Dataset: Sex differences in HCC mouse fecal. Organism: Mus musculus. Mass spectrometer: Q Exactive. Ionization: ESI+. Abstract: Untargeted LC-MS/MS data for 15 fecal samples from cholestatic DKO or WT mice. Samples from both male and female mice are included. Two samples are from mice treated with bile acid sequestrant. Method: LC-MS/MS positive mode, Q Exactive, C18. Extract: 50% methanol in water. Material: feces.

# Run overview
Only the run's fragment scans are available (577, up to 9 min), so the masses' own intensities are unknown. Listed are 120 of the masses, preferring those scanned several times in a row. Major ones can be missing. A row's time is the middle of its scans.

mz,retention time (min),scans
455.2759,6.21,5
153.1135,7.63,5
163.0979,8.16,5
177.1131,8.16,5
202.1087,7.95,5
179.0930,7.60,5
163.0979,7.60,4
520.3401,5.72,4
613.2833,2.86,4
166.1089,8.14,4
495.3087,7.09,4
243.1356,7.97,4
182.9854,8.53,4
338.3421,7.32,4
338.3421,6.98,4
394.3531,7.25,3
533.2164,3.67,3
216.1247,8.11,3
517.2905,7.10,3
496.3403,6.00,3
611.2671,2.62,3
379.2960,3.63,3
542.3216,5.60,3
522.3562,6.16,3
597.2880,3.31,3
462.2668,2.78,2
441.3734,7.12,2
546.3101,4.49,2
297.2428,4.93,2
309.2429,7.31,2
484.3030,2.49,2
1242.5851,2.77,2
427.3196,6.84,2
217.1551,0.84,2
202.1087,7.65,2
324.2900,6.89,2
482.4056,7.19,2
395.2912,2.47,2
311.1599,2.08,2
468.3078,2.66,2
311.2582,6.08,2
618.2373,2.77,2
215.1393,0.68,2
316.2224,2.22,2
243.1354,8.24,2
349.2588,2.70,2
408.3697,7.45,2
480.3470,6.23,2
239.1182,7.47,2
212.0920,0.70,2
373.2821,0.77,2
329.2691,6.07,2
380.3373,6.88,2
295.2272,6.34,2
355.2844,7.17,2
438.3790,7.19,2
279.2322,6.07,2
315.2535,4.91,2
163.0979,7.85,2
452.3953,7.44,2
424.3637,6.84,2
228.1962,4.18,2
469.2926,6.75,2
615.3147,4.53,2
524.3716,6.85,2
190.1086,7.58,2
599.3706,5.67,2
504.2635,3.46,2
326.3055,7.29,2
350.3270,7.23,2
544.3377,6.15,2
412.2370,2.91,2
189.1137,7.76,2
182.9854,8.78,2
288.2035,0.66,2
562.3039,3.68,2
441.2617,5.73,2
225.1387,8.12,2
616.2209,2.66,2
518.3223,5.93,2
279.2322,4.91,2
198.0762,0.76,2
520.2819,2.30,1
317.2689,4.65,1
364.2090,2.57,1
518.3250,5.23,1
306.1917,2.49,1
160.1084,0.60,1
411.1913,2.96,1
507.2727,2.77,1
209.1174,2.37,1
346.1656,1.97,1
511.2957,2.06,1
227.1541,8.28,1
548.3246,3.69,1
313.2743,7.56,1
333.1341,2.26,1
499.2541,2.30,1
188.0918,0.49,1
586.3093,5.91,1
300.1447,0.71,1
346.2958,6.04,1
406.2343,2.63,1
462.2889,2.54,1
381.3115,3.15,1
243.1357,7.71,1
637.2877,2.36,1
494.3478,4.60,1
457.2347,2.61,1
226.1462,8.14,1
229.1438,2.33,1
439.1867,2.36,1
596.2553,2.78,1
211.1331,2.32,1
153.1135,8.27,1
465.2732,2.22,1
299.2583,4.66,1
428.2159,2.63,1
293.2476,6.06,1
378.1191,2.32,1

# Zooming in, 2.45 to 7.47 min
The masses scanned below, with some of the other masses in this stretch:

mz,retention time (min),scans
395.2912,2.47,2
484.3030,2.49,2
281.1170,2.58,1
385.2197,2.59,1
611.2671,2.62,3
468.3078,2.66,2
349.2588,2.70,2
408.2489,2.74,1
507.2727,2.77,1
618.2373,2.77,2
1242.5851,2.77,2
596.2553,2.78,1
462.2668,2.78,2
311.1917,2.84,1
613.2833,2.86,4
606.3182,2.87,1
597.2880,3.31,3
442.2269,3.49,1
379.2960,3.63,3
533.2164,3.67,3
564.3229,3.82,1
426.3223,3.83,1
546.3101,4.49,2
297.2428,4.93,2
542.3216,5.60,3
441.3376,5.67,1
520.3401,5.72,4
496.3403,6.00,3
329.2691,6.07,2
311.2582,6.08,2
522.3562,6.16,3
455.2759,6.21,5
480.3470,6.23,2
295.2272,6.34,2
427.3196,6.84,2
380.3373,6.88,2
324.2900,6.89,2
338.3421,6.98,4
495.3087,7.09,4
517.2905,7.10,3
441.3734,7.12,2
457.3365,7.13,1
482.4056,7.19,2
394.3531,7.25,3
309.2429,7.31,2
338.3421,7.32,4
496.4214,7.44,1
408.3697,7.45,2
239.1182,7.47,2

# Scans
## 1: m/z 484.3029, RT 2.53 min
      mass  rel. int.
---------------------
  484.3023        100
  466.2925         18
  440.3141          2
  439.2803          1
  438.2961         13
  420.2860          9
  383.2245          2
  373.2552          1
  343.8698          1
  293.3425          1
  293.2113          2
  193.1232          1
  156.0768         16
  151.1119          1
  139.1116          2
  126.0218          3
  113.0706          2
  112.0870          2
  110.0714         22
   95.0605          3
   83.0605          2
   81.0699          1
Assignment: Precursor loses H2O to 466.2925, CH2O2 to 438.2961, CH2O2 + H2O to 420.2860. Tentative formulas, best first: C24H42N3O7+ 0.67. Top candidate: [M+H]+ of C24H41N3O7. If C24H42N3O7+: assigned product ions: 466.2925 C24H40N3O6+, 440.3141 C23H42N3O5+, 439.2803 C23H39N2O6+, 438.2961 C23H40N3O5+, 420.2860 C23H38N3O4+, 293.2113 C18H29O3+, 193.1232 C12H17O2+, 156.0768 C6H10N3O2+, 151.1119 C10H15O+, 139.1116 C9H15O+, 113.0706 C5H9N2O+, 112.0870 C5H10N3+, 110.0714 C5H8N3+, 95.0605 C5H7N2+, 83.0605 C4H7N2+, 81.0699 C6H9+. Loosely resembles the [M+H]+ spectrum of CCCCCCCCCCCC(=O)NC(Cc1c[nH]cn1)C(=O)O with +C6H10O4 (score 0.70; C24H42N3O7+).

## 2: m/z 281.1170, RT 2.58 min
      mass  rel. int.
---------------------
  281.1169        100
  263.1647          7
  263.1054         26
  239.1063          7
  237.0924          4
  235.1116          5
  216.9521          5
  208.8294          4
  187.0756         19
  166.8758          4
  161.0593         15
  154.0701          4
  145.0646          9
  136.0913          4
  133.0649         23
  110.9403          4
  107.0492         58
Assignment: The ion is C18H17O3+. (p = 1.00).
Possible structures (probability): Enterolactone, O=C1OCC(Cc2cccc(O)c2)C1Cc1cccc(O)c1 as [M+H-H2O]+, p=0.24; O=CC(=Cc1ccc(O)cc1)CC=Cc1ccc(O)cc1 as [M+H]+, p=0.09; not listed, p=0.67
Peak formulas, by exact mass: 107.0492: C7H7O+; 133.0649: C9H9O+; 145.0646: C10H9O+; 161.0593: C10H9O2+; 187.0756: C12H11O2+ loss of C6H6O; 235.1116: C17H15O+ loss of CH2O2; 239.1063: C16H15O2+ loss of C2H2O; 281.1169: C18H17O3+ (precursor)

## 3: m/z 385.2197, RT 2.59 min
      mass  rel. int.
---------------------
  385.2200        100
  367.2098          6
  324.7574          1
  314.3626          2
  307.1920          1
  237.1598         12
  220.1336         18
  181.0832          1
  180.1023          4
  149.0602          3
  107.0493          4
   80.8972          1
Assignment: Ion formula probably C18H34NaO7+. Another ion of the same compound would help confirm this.

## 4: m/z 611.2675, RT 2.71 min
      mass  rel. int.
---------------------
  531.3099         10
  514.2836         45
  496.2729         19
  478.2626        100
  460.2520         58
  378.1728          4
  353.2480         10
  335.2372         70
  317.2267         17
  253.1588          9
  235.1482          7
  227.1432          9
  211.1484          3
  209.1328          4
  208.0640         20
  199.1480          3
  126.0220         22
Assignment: Likely formula C26H43NO10S2 ([M+NH4]+, ion C26H47N2O10S2+).

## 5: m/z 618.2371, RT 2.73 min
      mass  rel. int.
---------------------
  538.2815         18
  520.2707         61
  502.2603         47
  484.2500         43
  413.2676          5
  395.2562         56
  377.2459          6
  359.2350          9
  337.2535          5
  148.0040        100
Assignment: Tentatively 3-Sulfocholyltaurine, CC(CCC(=O)NCCS(=O)(=O)O)C1CCC2C3C(O)CC4CC(OS(=O)(=O)O)CCC4(C)C3CC(O)C12C or a related isomer (C26H45NO10S2, [M+Na]+). (p = 0.52). Class: Steroids and steroid derivatives.
Possible structures for C26H45NO10S2 [M+Na]+ (probability): 3-Sulfocholyltaurine, CC(CCC(=O)NCCS(=O)(=O)O)C1CCC2C3C(O)CC4CC(OS(=O)(=O)O)CCC4(C)C3CC(O)C12C, p=0.14; CC(CCC(=O)NCCS(=O)(=O)O)C1CCC2C3C(OS(=O)(=O)O)CC4CC(O)CCC4(C)C3CC(O)C12C, p=0.09; CC(CCC(=O)NCCS(=O)(=O)O)C1CCC2C3C(OS(=O)(=O)O)C(O)C4CC(O)CCC4(C)C3CCC12C, p=0.07; not listed, p=0.70
Peak formulas, by exact mass: 413.2676: C24H38NaO4+; 484.2500: C25H40O7S+•; 502.2603: C25H42O8S+•; 520.2707: C26H43NNaO6S+ loss of H2O4S; 538.2815: C26H45NNaO7S+ loss of SO3

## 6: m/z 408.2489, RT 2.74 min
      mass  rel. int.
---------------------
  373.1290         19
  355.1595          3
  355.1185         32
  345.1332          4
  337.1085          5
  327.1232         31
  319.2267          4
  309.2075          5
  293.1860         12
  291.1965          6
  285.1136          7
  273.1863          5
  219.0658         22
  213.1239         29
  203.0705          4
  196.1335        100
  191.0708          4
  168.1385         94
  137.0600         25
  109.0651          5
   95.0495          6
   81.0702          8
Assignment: Fragments with one fitting formula: 168.1385 C10H18NO+, 95.0495 C6H7O+, 81.0702 C6H9+.

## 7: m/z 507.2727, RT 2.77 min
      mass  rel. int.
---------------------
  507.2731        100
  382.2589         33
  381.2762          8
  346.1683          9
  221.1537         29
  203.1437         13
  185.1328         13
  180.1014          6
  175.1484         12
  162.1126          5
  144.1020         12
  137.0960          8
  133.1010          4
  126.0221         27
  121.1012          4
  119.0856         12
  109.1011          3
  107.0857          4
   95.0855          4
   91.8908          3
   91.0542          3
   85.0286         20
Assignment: Likely formula C23H42N2O8S ([M+H]+, ion C23H43N2O8S+). (p = 0.75).
Possible structures for C23H42N2O8S [M+H]+ (probability): C[N+](C)(C)CC(CC(=O)[O-])OC(=O)CCCCCCCC=CCCCC(=O)NCCS(=O)(=O)O (in silico), p=0.11; not listed, p=0.89
Peak formulas, by exact mass: 85.0286: C4H5O2+; 91.0542: C7H7+; 95.0855: C7H11+; 107.0857: C8H11+; 109.1011: C8H13+; 119.0856: C9H11+; 121.1012: C9H13+; 126.0221: C2H8NO3S+; 133.1010: C10H13+; 137.0960: C9H13O+; 144.1020: C7H14NO2+; 162.1126: C7H16NO3+; 175.1484: C13H19+; 180.1014: C10H14NO2+; 185.1328: C14H17+; 203.1437: C14H19O+; 221.1537: C14H21O2+; 346.1683: C16H28NO5S+; 381.2762: C21H37N2O4+; 382.2589: C21H36NO5+; 507.2731: C23H43N2O8S+ (precursor)

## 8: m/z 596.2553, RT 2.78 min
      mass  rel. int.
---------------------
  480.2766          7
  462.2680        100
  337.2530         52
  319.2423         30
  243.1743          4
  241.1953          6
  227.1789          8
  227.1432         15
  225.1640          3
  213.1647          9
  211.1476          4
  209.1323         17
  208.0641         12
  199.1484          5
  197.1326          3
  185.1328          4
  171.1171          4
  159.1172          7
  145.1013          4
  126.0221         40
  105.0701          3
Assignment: Elutes with scan 5, and the two masses fit one molecule, C26H45NO10S2, as [M+Na]+ there and [M+H]+ here. The ion is then C26H46NO10S2+.
Peak formulas, by exact mass: 126.0221: C2H8NO3S+; 159.1172: C12H15+; 199.1484: C15H19+; 208.0641: C7H14NO4S+; 209.1323: C16H17+; 211.1476: C16H19+; 213.1647: C16H21+; 227.1432: C16H19O+; 227.1789: C17H23+; 241.1953: C18H25+; 319.2423: C24H31+; 337.2530: C24H33O+

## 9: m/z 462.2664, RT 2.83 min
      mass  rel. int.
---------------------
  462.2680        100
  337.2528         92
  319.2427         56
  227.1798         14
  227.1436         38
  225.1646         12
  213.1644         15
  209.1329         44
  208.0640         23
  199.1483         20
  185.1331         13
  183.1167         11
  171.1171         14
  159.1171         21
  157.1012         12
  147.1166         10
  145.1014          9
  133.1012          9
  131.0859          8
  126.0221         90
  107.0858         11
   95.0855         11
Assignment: Ion formula probably C26H40NO4S+. (p = 0.64).
Peak formulas, by exact mass: 95.0855: C7H11+; 107.0858: C8H11+; 126.0221: C2H8NO3S+; 131.0859: C10H11+; 133.1012: C10H13+; 145.1014: C11H13+; 147.1166: C11H15+; 157.1012: C12H13+; 159.1171: C12H15+; 171.1171: C13H15+; 183.1167: C14H15+; 185.1331: C14H17+; 199.1483: C15H19+; 208.0640: C7H14NO4S+; 209.1329: C16H17+; 213.1644: C16H21+; 225.1646: C17H21+; 227.1436: C16H19O+; 227.1798: C17H23+; 319.2427: C24H31+; 337.2528: C24H33O+; 462.2680: C26H40NO4S+ (precursor)

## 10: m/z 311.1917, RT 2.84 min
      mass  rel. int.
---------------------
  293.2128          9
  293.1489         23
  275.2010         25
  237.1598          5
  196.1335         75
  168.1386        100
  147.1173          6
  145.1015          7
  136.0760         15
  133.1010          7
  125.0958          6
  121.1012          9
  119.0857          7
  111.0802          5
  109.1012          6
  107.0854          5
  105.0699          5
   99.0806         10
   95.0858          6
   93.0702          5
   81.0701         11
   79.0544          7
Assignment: Fragments with one fitting formula: 168.1386 C10H18NO+, 136.0760 C8H10NO+, 111.0802 C7H11O+, 109.1012 C8H13+, 107.0854 C8H11+, 105.0699 C8H9+, 99.0806 C6H11O+, 95.0858 C7H11+, 93.0702 C7H9+, 81.0701 C6H9+, 79.0544 C6H7+. Possible markers: 136.0760 (tyrosine immonium).

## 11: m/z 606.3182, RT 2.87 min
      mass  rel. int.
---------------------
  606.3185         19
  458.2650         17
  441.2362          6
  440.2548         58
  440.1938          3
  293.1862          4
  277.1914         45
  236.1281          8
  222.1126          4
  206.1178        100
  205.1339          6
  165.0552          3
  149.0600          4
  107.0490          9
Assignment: Fragments with one fitting formula: 107.0490 C7H7O+. Tentative formulas, best first: C34H44N3O7+ 0.17.

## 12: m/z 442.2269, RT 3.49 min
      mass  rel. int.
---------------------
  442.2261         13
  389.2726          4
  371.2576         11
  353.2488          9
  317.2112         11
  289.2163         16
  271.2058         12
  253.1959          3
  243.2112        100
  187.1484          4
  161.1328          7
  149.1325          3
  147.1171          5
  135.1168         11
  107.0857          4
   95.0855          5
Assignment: Ion formula probably C22H36NO6S+. (p = 0.65).
Peak formulas, by exact mass: 95.0855: C7H11+; 107.0857: C8H11+; 135.1168: C10H15+; 147.1171: C11H15+; 161.1328: C12H17+; 243.2112: C18H27+; 271.2058: C19H27O+; 289.2163: C19H29O2+; 317.2112: C20H29O3+; 442.2261: C22H36NO6S+ (precursor)

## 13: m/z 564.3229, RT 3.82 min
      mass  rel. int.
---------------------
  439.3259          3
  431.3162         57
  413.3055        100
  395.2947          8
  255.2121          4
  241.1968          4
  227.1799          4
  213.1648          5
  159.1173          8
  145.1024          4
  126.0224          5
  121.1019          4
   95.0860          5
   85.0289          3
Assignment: Likely formula C27H46O9S ([M+NH4]+, ion C27H50NO9S+).

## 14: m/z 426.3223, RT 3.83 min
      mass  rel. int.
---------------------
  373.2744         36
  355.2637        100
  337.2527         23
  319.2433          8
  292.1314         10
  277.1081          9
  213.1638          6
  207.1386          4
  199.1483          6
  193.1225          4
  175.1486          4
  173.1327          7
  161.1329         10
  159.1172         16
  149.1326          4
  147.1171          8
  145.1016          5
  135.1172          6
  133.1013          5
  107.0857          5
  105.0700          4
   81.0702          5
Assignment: [M+NH4]+ of C24H40O5, probably Muricholic acid, CC(CCC(=O)O)C1CCC2C3C(O)C(O)C4CC(O)CCC4(C)C3CCC12C. (p = 0.72). Class: Steroids and steroid derivatives.
Possible structures for C24H40O5 [M+NH4]+ (probability): Muricholic acid, CC(CCC(=O)O)C1CCC2C3C(O)C(O)C4CC(O)CCC4(C)C3CCC12C, p=0.72; CC(CCC(=O)O)C1CCC2C3C(O)CC4CC(O)CCC4(C)C3C(O)CC12C, p=0.05; not listed, p=0.23
Peak formulas, by exact mass: 81.0702: C6H9+; 105.0700: C8H9+; 107.0857: C8H11+; 133.1013: C10H13+; 135.1172: C10H15+; 145.1016: C11H13+; 147.1171: C11H15+; 149.1326: C11H17+; 159.1172: C12H15+; 161.1329: C12H17+; 173.1327: C13H17+; 193.1225: C12H17O2+; 199.1483: C15H19+; 207.1386: C13H19O2+; 213.1638: C16H21+; 337.2527: C24H33O+; 355.2637: C24H35O2+; 373.2744: C24H37O3+ loss of 2 H2O + NH3

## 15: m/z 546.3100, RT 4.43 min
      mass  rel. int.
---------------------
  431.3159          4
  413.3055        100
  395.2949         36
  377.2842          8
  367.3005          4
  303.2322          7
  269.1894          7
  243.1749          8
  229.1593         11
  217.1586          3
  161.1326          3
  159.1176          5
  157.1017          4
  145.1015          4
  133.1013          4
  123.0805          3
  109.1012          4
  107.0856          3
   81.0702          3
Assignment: Ion formula probably C27H48NO8S+.

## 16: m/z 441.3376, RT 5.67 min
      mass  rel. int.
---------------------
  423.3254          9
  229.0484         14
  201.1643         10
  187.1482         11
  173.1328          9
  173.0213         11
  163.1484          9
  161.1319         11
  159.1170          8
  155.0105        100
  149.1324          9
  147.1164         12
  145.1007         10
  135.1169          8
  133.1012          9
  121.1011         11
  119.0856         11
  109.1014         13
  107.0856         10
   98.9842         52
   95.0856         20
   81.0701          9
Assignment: Fragments with one fitting formula: 173.1328 C13H17+, 163.1484 C12H19+, 159.1170 C12H15+, 149.1324 C11H17+, 147.1164 C11H15+, 135.1169 C10H15+, 133.1012 C10H13+, 121.1011 C9H13+, 119.0856 C9H11+, 109.1014 C8H13+, 107.0856 C8H11+, 95.0856 C7H11+, 81.0701 C6H9+.

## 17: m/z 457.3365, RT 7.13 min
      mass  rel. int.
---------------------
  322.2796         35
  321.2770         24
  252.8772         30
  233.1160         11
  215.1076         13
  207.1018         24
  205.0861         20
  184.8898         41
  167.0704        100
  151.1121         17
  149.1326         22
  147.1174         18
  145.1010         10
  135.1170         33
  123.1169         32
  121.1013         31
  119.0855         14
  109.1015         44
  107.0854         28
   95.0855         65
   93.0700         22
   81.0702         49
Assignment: Fragments with one fitting formula: 151.1121 C10H15O+, 149.1326 C11H17+, 147.1174 C11H15+, 145.1010 C11H13+, 135.1170 C10H15+, 123.1169 C9H15+, 121.1013 C9H13+, 119.0855 C9H11+, 109.1015 C8H13+, 107.0854 C8H11+, 95.0855 C7H11+, 93.0700 C7H9+, 81.0702 C6H9+.

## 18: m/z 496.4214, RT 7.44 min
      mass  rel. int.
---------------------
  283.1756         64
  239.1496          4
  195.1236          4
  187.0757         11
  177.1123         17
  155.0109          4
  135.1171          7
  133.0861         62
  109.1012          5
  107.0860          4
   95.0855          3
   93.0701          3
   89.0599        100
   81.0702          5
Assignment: Likely formula C26H54O7 ([M+NH4]+, ion C26H58NO7+). (p = 0.90). Class: Organooxygen compounds.
Peak formulas, by exact mass: 81.0702: C6H9+; 109.1012: C8H13+; 135.1171: C10H15+; 195.1236: C8H19O5+; 283.1756: C12H27O7+

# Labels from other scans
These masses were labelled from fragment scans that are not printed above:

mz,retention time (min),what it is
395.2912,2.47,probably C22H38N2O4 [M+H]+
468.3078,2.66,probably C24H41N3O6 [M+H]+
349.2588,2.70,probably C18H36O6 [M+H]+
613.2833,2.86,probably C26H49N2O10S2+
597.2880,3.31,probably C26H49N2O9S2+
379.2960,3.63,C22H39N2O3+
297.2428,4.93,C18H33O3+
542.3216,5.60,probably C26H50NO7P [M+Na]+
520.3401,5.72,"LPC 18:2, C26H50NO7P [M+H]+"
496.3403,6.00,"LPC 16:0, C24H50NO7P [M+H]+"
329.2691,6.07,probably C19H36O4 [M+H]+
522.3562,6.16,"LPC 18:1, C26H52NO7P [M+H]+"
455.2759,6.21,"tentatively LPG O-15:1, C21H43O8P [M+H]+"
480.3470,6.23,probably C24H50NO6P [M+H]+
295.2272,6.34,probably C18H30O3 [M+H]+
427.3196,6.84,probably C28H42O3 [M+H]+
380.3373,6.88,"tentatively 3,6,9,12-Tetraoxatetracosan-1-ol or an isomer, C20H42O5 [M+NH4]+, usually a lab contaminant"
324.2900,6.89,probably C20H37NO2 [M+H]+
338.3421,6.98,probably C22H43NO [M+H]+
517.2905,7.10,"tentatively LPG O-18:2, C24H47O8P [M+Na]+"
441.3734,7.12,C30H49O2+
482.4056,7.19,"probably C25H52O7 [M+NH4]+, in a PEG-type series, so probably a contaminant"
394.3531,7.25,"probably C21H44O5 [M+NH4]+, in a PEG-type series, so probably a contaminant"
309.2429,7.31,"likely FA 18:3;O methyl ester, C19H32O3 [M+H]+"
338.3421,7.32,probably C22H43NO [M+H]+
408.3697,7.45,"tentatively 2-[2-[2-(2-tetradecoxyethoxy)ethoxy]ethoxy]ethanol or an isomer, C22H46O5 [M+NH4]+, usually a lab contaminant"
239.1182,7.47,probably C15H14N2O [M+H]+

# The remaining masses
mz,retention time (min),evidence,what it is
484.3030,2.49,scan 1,not assigned
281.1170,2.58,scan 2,C18H17O3+
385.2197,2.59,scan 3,tentatively C18H34NaO7+
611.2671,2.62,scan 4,probably C26H43NO10S2 [M+NH4]+
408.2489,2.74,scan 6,not assigned
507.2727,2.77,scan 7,probably C23H42N2O8S [M+H]+
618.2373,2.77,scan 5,"tentatively 3-Sulfocholyltaurine or an isomer, C26H45NO10S2 [M+Na]+"
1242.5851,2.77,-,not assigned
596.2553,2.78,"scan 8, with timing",probably [M+H]+ of the molecule that gives 618.2373 (tentatively 3-Sulfocholyltaurine or an isomer)
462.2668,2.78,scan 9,tentatively C26H40NO4S+
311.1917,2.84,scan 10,not assigned
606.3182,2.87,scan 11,not assigned
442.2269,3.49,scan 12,tentatively C22H36NO6S+
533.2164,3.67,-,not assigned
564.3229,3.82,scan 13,probably C27H46O9S [M+NH4]+
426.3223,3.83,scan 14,"likely Muricholic acid, C24H40O5 [M+NH4]+"
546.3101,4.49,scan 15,tentatively C27H48NO8S+
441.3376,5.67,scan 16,not assigned
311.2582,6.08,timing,probably [M+H-H2O]+ of the molecule that gives 329.2691 (C19H36O4)
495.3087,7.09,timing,probably [M+H]+ of the molecule that gives 517.2905 (tentatively LPG O-18:2)
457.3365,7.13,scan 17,not assigned
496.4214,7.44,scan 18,probably C26H54O7 [M+NH4]+

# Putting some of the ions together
- At 2.77 min, 2 masses probably come from one molecule, tentatively 3-Sulfocholyltaurine or an isomer (C26H45NO10S2): 618.2373 [M+Na]+ and 596.2553 [M+H]+.
- At 6.07 min, 2 masses probably come from one molecule, C19H36O4: 329.2691 [M+H]+ and 311.2582 [M+H-H2O]+.
- At 7.10 min, 2 masses probably come from one molecule, tentatively LPG O-18:2 (C24H47O8P): 517.2905 [M+Na]+ and 495.3087 [M+H]+.